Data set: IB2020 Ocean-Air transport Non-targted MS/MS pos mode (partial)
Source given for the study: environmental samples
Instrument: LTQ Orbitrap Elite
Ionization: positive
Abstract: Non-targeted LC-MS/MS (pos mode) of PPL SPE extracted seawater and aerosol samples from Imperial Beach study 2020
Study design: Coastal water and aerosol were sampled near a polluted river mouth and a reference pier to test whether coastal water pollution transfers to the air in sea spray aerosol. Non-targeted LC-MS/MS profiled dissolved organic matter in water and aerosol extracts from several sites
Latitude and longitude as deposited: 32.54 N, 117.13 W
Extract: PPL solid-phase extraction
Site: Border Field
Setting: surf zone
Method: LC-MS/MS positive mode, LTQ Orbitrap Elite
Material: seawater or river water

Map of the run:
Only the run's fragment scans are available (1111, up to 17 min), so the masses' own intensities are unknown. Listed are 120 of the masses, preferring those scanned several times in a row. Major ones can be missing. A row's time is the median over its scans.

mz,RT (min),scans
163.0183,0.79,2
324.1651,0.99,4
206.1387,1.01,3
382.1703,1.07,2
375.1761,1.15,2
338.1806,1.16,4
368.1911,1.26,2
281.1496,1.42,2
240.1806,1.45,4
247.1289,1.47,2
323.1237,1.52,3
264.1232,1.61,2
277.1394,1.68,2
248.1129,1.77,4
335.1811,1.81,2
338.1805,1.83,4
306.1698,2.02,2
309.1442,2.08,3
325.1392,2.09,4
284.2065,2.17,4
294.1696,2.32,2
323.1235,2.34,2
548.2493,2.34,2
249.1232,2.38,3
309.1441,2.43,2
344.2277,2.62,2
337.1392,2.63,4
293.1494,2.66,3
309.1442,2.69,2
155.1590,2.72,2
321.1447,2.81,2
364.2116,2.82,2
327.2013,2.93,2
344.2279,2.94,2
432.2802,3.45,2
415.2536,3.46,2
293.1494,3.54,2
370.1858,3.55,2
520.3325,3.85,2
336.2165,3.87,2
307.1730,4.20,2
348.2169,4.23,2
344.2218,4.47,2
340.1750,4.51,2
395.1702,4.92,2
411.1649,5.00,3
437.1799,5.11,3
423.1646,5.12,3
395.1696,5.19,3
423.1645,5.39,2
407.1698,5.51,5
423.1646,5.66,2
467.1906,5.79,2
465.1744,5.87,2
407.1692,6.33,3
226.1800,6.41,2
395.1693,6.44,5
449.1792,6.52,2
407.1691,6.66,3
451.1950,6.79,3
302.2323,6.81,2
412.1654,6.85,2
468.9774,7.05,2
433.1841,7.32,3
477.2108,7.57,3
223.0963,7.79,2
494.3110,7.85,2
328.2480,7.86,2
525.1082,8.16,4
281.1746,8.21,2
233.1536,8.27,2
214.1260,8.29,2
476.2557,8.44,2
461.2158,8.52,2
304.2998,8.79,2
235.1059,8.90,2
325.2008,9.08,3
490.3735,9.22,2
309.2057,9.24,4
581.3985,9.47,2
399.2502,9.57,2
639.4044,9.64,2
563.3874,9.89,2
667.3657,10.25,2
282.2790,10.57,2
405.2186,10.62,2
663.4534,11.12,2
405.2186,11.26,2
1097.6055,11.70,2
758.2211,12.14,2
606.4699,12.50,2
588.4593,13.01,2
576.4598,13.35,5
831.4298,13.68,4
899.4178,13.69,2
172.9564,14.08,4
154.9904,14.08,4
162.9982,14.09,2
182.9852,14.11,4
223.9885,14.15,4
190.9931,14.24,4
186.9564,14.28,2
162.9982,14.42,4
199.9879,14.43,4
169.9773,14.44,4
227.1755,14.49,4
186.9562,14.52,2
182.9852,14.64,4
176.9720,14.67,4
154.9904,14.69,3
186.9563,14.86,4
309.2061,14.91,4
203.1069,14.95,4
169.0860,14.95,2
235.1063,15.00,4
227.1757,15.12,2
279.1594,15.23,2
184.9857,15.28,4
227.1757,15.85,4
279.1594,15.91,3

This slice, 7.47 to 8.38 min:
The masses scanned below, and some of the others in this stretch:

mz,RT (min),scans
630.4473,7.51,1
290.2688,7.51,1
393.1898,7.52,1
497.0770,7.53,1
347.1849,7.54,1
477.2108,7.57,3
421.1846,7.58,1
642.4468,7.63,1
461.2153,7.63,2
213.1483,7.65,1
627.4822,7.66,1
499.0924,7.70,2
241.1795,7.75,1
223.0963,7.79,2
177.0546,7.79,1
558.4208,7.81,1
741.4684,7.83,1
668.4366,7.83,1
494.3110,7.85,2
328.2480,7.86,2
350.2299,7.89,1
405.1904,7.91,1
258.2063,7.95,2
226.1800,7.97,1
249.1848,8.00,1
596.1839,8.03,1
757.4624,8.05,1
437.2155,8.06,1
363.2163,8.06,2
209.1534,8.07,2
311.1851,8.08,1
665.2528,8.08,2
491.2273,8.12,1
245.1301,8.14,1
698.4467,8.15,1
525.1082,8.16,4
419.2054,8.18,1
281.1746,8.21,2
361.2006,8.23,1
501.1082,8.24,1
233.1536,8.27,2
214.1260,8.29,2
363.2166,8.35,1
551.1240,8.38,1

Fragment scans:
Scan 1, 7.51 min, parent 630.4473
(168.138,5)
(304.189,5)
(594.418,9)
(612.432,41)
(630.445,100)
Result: Ion formula C36H60N3O6+; adduct and structure open. A better scan would help confirm this.

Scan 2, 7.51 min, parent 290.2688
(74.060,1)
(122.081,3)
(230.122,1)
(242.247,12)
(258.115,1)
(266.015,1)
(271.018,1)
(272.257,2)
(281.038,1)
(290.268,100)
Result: Tentatively N,N-bis(2-hydroxyethyl)dodecan-1-amine oxide, CCCCCCCCCCCC[N+]([O-])(CCO)CCO or a related isomer (C16H35NO3, [M+H]+). Confidence 0.64. Class: Organonitrogen compounds.
Peak assignments: 74.060: C3H8NO+; 122.081: C4H12NO3+; 242.247: C15H32NO+; 272.257: C16H34NO2+; 290.268: C16H36NO3+ (precursor)

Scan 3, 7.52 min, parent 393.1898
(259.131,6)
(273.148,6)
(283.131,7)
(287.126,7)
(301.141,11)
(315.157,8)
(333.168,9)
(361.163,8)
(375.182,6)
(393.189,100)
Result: Ion C21H29O7+, likely [M+H]+ of C21H28O7; structure open. Confidence 0.84.
Peak assignments: 259.131: C16H19O3+; 273.148: C17H21O3+; 283.131: C18H19O3+; 315.157: C19H23O4+; 333.168: C19H25O5+; 361.163: C20H25O6+; 393.189: C21H29O7+ (precursor)

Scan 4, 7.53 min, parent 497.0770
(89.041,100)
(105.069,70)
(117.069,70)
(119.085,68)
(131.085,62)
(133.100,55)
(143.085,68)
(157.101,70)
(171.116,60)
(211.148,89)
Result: By mass alone: 171.116 C13H15+, 157.101 C12H13+, 143.085 C11H11+, 133.100 C10H13+, 131.085 C10H11+, 119.085 C9H11+, 117.069 C9H9+, 105.069 C8H9+.

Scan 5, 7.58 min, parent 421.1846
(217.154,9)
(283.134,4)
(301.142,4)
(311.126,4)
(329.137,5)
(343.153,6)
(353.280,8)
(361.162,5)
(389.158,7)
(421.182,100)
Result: Ion formula probably C22H29O8+. A better scan would help confirm this. Confidence 0.68.
Peak assignments: 301.142: C18H21O4+; 311.126: C19H19O4+; 329.137: C19H21O5+; 343.153: C20H23O5+; 389.158: C21H25O7+; 421.182: C22H29O8+ (precursor)

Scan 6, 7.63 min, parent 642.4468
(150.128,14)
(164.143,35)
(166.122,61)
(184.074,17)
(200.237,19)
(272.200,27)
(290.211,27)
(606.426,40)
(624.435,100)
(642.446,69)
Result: Ion formula probably C37H60N3O6+. A better scan would help confirm this. Confidence 0.79.
Peak assignments: 150.128: C10H16N+; 164.143: C11H18N+; 166.122: C10H16NO+; 200.237: C13H30N+; 272.200: C18H26NO+; 290.211: C18H28NO2+; 606.426: C37H56N3O4+; 624.435: C37H58N3O5+; 642.446: C37H60N3O6+ (precursor)

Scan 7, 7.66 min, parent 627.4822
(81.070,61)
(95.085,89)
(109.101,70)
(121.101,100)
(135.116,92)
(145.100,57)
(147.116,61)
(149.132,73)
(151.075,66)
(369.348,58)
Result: Ion C36H67O8+, likely [M+H]+ of C36H66O8; structure open. A better scan would help confirm this. Confidence 0.78.
Peak assignments: 81.070: C6H9+; 95.085: C7H11+; 109.101: C8H13+; 121.101: C9H13+; 135.116: C10H15+; 145.100: C11H13+; 147.116: C11H15+; 149.132: C11H17+; 151.075: C9H11O2+

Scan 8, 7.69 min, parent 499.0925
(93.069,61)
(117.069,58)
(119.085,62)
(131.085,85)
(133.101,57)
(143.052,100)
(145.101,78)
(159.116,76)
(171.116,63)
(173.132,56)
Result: By mass alone: 173.132 C13H17+, 171.116 C13H15+, 159.116 C12H15+, 145.101 C11H13+, 133.101 C10H13+, 131.085 C10H11+, 119.085 C9H11+, 117.069 C9H9+, 93.069 C7H9+.

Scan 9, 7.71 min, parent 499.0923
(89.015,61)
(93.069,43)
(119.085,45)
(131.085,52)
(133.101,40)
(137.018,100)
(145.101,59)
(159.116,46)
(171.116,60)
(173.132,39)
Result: By mass alone: 171.116 C13H15+, 159.116 C12H15+, 145.101 C11H13+, 133.101 C10H13+, 131.085 C10H11+, 119.085 C9H11+, 93.069 C7H9+.

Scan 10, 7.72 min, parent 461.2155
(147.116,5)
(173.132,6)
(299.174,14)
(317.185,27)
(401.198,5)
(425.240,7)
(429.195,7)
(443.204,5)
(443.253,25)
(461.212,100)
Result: Precursor loses H2O to 443.204. By mass alone: 173.132 C13H17+, 147.116 C11H15+.

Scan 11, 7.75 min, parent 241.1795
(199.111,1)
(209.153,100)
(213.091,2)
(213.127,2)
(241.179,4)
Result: Ion C14H25O3+, likely [M+H]+ of C14H24O3; structure open. Confidence 0.75.
Peak assignments: 209.153: C13H21O2+; 241.179: C14H25O3+ (precursor)

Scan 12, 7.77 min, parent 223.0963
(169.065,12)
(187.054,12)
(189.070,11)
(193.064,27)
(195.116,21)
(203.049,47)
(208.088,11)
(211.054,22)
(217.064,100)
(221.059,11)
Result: Ion formula C12H15O4+; adduct and structure open. A better scan would help confirm this.

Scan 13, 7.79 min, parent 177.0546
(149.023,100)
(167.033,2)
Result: Tentatively Monoethyl phthalate, CCOC(=O)c1ccccc1C(=O)O (C10H10O4, [M+H-H2O]+). Confidence 0.63.
Chance of each structure for C10H10O4 [M+H-H2O]+: 63% Monoethyl phthalate, CCOC(=O)c1ccccc1C(=O)O; 37% other
Peak assignments: 149.023: C8H5O3+

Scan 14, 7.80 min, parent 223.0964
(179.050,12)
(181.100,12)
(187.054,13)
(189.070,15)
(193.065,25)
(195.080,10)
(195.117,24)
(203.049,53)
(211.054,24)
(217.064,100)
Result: Ion formula C12H15O4+; adduct and structure open. A better scan would help confirm this.

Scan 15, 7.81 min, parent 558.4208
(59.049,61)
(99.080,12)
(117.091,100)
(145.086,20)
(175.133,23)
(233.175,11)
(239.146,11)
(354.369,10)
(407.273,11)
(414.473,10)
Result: Likely PPG (9), CC(O)COC(C)COC(C)COC(C)COC(C)COC(C)COC(C)COC(C)COC(C)CO (C27H56O10, [M+NH4]+). Confidence 0.81.
Chance of each structure for C27H56O10 [M+NH4]+: 81% PPG (9), CC(O)COC(C)COC(C)COC(C)COC(C)COC(C)COC(C)COC(C)COC(C)CO; 19% other
Peak assignments: 59.049: C3H7O+; 99.080: C6H11O+; 117.091: C6H13O2+; 145.086: C7H13O3+; 175.133: C9H19O3+; 233.175: C12H25O4+

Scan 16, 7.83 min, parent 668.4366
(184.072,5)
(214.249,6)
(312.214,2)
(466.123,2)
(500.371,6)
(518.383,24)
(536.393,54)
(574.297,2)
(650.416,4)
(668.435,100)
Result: Ion formula probably C36H62NO10+. A better scan would help confirm this. Confidence 0.89.
Peak assignments: 500.371: C31H50NO4+; 518.383: C31H52NO5+; 536.393: C31H54NO6+; 668.435: C36H62NO10+ (precursor)

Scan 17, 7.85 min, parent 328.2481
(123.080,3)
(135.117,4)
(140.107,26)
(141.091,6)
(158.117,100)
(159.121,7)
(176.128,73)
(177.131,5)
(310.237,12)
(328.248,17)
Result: C18H33NO4, [M+H]+, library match (level 2). SMILES CC(C)CC1NC(=O)CCCCCCCC(C)OC(=O)CC1O.
Peak assignments: 123.080: C8H11O+; 135.117: C10H15+; 140.107: C8H14NO+; 158.117: C8H16NO2+; 176.128: C8H18NO3+; 310.237: C18H32NO3+; 328.248: C18H34NO4+ (precursor)

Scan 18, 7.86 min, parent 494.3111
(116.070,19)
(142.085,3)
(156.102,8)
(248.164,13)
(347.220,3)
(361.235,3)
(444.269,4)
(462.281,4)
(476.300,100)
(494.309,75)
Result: Ion formula C27H44NO7+; adduct and structure open. Confidence 1.00.
Peak assignments: 116.070: C5H10NO2+; 156.102: C8H14NO2+; 248.164: C15H22NO2+; 476.300: C27H42NO6+; 494.309: C27H44NO7+ (precursor)

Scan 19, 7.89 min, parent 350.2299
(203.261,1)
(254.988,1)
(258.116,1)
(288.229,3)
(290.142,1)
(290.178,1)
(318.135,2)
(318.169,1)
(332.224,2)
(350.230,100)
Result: Comes out with scan 17, and the two masses fit one molecule, C18H33NO4, as [M+H]+ there and [M+Na]+ here. That would make the ion C18H33NNaO4+.

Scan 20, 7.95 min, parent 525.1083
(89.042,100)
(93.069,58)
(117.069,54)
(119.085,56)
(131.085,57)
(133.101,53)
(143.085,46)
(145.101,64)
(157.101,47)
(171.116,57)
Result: By mass alone: 171.116 C13H15+, 157.101 C12H13+, 145.101 C11H13+, 143.085 C11H11+, 133.101 C10H13+, 131.085 C10H11+, 119.085 C9H11+, 117.069 C9H9+, 93.069 C7H9+.

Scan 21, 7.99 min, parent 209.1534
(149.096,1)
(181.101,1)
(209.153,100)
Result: Ion formula C13H21O2+; adduct and structure open. A better scan would help confirm this.

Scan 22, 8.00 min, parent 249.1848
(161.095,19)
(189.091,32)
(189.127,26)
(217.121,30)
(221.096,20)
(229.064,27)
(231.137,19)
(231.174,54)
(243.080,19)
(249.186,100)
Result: Ion formula C16H25O2+; adduct and structure open. A better scan would help confirm this.

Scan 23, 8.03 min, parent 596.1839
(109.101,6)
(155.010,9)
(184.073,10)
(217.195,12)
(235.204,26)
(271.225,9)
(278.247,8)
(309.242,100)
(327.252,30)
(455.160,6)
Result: By mass alone: 109.101 C8H13+.

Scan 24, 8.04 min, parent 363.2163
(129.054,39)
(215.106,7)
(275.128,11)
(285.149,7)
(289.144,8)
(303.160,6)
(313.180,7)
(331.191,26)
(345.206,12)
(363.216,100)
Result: Ion C21H31O5+, likely [M+H]+ of C21H30O5; structure open.

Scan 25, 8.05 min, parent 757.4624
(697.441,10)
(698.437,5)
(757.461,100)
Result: Ion formula probably C42H65N2O10+. A better scan would help confirm this. Confidence 0.86.
Peak assignments: 697.441: C40H61N2O8+; 698.437: C41H62O9+•; 757.461: C42H65N2O10+ (precursor)

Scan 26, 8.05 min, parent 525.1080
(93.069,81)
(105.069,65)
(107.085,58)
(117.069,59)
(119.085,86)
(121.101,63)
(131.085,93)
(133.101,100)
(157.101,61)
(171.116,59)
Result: Ranked ion formulas (unconfirmed): C19H25O17+ 0.90. Under C19H25O17+: assigned product ions: 171.116 C13H15+, 157.101 C12H13+, 133.101 C10H13+, 131.085 C10H11+, 121.101 C9H13+, 119.085 C9H11+, 117.069 C9H9+, 107.085 C8H11+, 105.069 C8H9+, 93.069 C7H9+.

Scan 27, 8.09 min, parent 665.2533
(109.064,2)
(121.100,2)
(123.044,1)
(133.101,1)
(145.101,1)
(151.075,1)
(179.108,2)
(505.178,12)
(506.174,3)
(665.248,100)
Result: By mass alone: 151.075 C9H11O2+, 133.101 C10H13+, 109.064 C7H9O+.

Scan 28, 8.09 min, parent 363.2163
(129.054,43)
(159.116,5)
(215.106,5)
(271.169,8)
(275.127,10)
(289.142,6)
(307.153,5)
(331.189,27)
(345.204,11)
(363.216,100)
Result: Ion formula C21H31O5+; adduct and structure open. Confidence 0.99.
Peak assignments: 129.054: C6H9O3+; 159.116: C12H15+; 215.106: C14H15O2+; 271.169: C18H23O2+; 275.127: C16H19O4+; 289.142: C17H21O4+; 307.153: C17H23O5+; 331.189: C20H27O4+; 345.204: C21H29O4+; 363.216: C21H31O5+ (precursor)

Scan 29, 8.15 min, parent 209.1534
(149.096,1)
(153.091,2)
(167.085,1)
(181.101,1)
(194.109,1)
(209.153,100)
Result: Ion C13H21O2+, likely [M+H]+ of C13H20O2; structure open. Confidence 0.83.
Peak assignments: 149.096: C10H13O+; 153.091: C9H13O2+; 209.153: C13H21O2+ (precursor)

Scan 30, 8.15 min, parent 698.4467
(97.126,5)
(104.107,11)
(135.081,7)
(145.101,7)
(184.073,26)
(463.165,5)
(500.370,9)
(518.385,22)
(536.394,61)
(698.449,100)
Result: Precursor loses C6H10O5 to 536.394.

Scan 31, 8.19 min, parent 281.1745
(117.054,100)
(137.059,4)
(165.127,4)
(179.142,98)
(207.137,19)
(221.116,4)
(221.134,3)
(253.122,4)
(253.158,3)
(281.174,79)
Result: Ion formula C16H25O4+; adduct and structure open. Confidence 0.97.
Peak assignments: 117.054: C5H9O3+; 137.059: C8H9O2+; 165.127: C11H17O+; 179.142: C12H19O+; 207.137: C13H19O2+; 281.174: C16H25O4+ (precursor)

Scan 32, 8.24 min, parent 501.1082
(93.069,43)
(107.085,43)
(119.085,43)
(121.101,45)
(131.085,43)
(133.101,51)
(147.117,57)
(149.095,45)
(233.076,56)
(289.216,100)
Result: By mass alone: 149.095 C10H13O+, 147.117 C11H15+, 133.101 C10H13+, 131.085 C10H11+, 121.101 C9H13+, 119.085 C9H11+, 107.085 C8H11+, 93.069 C7H9+.

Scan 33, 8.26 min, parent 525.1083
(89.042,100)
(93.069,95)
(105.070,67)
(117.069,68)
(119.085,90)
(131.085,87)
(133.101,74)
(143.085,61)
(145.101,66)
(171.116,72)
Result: By mass alone: 171.116 C13H15+, 145.101 C11H13+, 143.085 C11H11+, 133.101 C10H13+, 131.085 C10H11+, 119.085 C9H11+, 117.069 C9H9+, 105.070 C8H9+, 93.069 C7H9+.

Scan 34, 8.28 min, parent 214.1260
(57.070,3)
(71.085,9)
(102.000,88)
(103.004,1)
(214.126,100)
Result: C11H19NOS, seen as [M+H]+; assigned to Octhilinone, CCCCCCCCn1sccc1=O. Confidence 0.97.
Chance of each structure for C11H19NOS [M+H]+: 97% Octhilinone, CCCCCCCCn1sccc1=O; 3% other
Peak assignments: 71.085: C5H11+ (*CCCCC); 102.000: C3H4NOS+; 214.126: C11H20NOS+ (precursor)

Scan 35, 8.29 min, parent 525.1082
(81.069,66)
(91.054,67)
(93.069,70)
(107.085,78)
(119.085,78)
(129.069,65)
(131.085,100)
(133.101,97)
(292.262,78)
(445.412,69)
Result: By mass alone: 133.101 C10H13+, 131.085 C10H11+, 129.069 C10H9+, 119.085 C9H11+, 107.085 C8H11+, 93.069 C7H9+, 91.054 C7H7+, 81.069 C6H9+. Often a marker: 91.054 (benzyl or tropylium); isomers are possible.

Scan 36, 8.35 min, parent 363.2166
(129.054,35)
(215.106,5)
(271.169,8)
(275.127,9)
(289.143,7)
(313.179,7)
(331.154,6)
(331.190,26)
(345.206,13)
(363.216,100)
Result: Ion C21H31O5+, likely [M+H]+ of C21H30O5; structure open. Confidence 0.79.
Peak assignments: 129.054: C6H9O3+; 215.106: C14H15O2+; 271.169: C18H23O2+; 275.127: C16H19O4+; 313.179: C20H25O3+; 331.190: C20H27O4+; 363.216: C21H31O5+ (precursor)

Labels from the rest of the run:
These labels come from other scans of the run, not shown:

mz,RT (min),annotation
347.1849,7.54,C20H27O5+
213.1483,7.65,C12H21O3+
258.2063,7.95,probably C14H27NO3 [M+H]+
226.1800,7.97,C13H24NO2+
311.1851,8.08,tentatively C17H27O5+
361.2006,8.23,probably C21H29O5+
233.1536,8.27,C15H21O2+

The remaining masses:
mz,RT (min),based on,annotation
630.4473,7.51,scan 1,probably C36H60N3O6+
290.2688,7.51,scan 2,"tentatively N,N-bis(2-hydroxyethyl)dodecan-1-amine oxide or an isomer, C16H35NO3 [M+H]+, usually a lab contaminant"
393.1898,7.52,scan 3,probably C21H28O7 [M+H]+
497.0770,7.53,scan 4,unknown
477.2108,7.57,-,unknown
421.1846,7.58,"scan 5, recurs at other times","tentatively C22H29O8+ (perhaps background, or a peak's tail)"
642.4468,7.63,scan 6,tentatively C37H60N3O6+
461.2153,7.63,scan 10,unknown
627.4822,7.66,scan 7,probably C36H66O8 [M+H]+
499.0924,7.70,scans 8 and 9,unknown
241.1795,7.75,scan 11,probably C14H24O3 [M+H]+
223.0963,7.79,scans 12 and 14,probably C12H15O4+
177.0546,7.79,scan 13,"tentatively Monoethyl phthalate, C10H10O4 [M+H-H2O]+, usually a lab contaminant"
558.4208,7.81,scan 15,"likely PPG (9), C27H56O10 [M+NH4]+, usually a lab contaminant"
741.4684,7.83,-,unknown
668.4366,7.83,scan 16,tentatively C36H62NO10+
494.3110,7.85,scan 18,C27H44NO7+
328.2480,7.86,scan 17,"putatively CC(C)CC1NC(=O)CCCCCCCC(C)OC(=O)CC1O, C18H33NO4 [M+H]+"
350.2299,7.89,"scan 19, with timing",probably [M+Na]+ of the molecule that gives 328.2480 (putatively CC(C)CC1NC(=O)CCCCCCCC(C)OC(=O)CC1O)
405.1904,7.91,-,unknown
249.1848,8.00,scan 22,probably C16H25O2+
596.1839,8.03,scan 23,unknown
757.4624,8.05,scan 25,tentatively C42H65N2O10+
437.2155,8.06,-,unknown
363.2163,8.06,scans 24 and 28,probably C21H30O5 [M+H]+
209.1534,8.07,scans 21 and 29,probably C13H20O2 [M+H]+
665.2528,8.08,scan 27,unknown
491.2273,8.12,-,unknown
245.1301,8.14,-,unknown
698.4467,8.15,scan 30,unknown
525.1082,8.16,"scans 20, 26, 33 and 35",unknown
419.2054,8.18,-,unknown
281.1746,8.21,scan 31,C16H25O4+
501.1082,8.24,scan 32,unknown
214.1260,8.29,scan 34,"Octhilinone, C11H19NOS [M+H]+, usually a lab contaminant"
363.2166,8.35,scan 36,probably C21H30O5 [M+H]+
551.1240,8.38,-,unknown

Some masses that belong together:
- At 7.86 min, 2 masses probably come from one molecule, putatively CC(C)CC1NC(=O)CCCCCCCC(C)OC(=O)CC1O (C18H33NO4): 328.2480 [M+H]+ and 350.2299 [M+Na]+.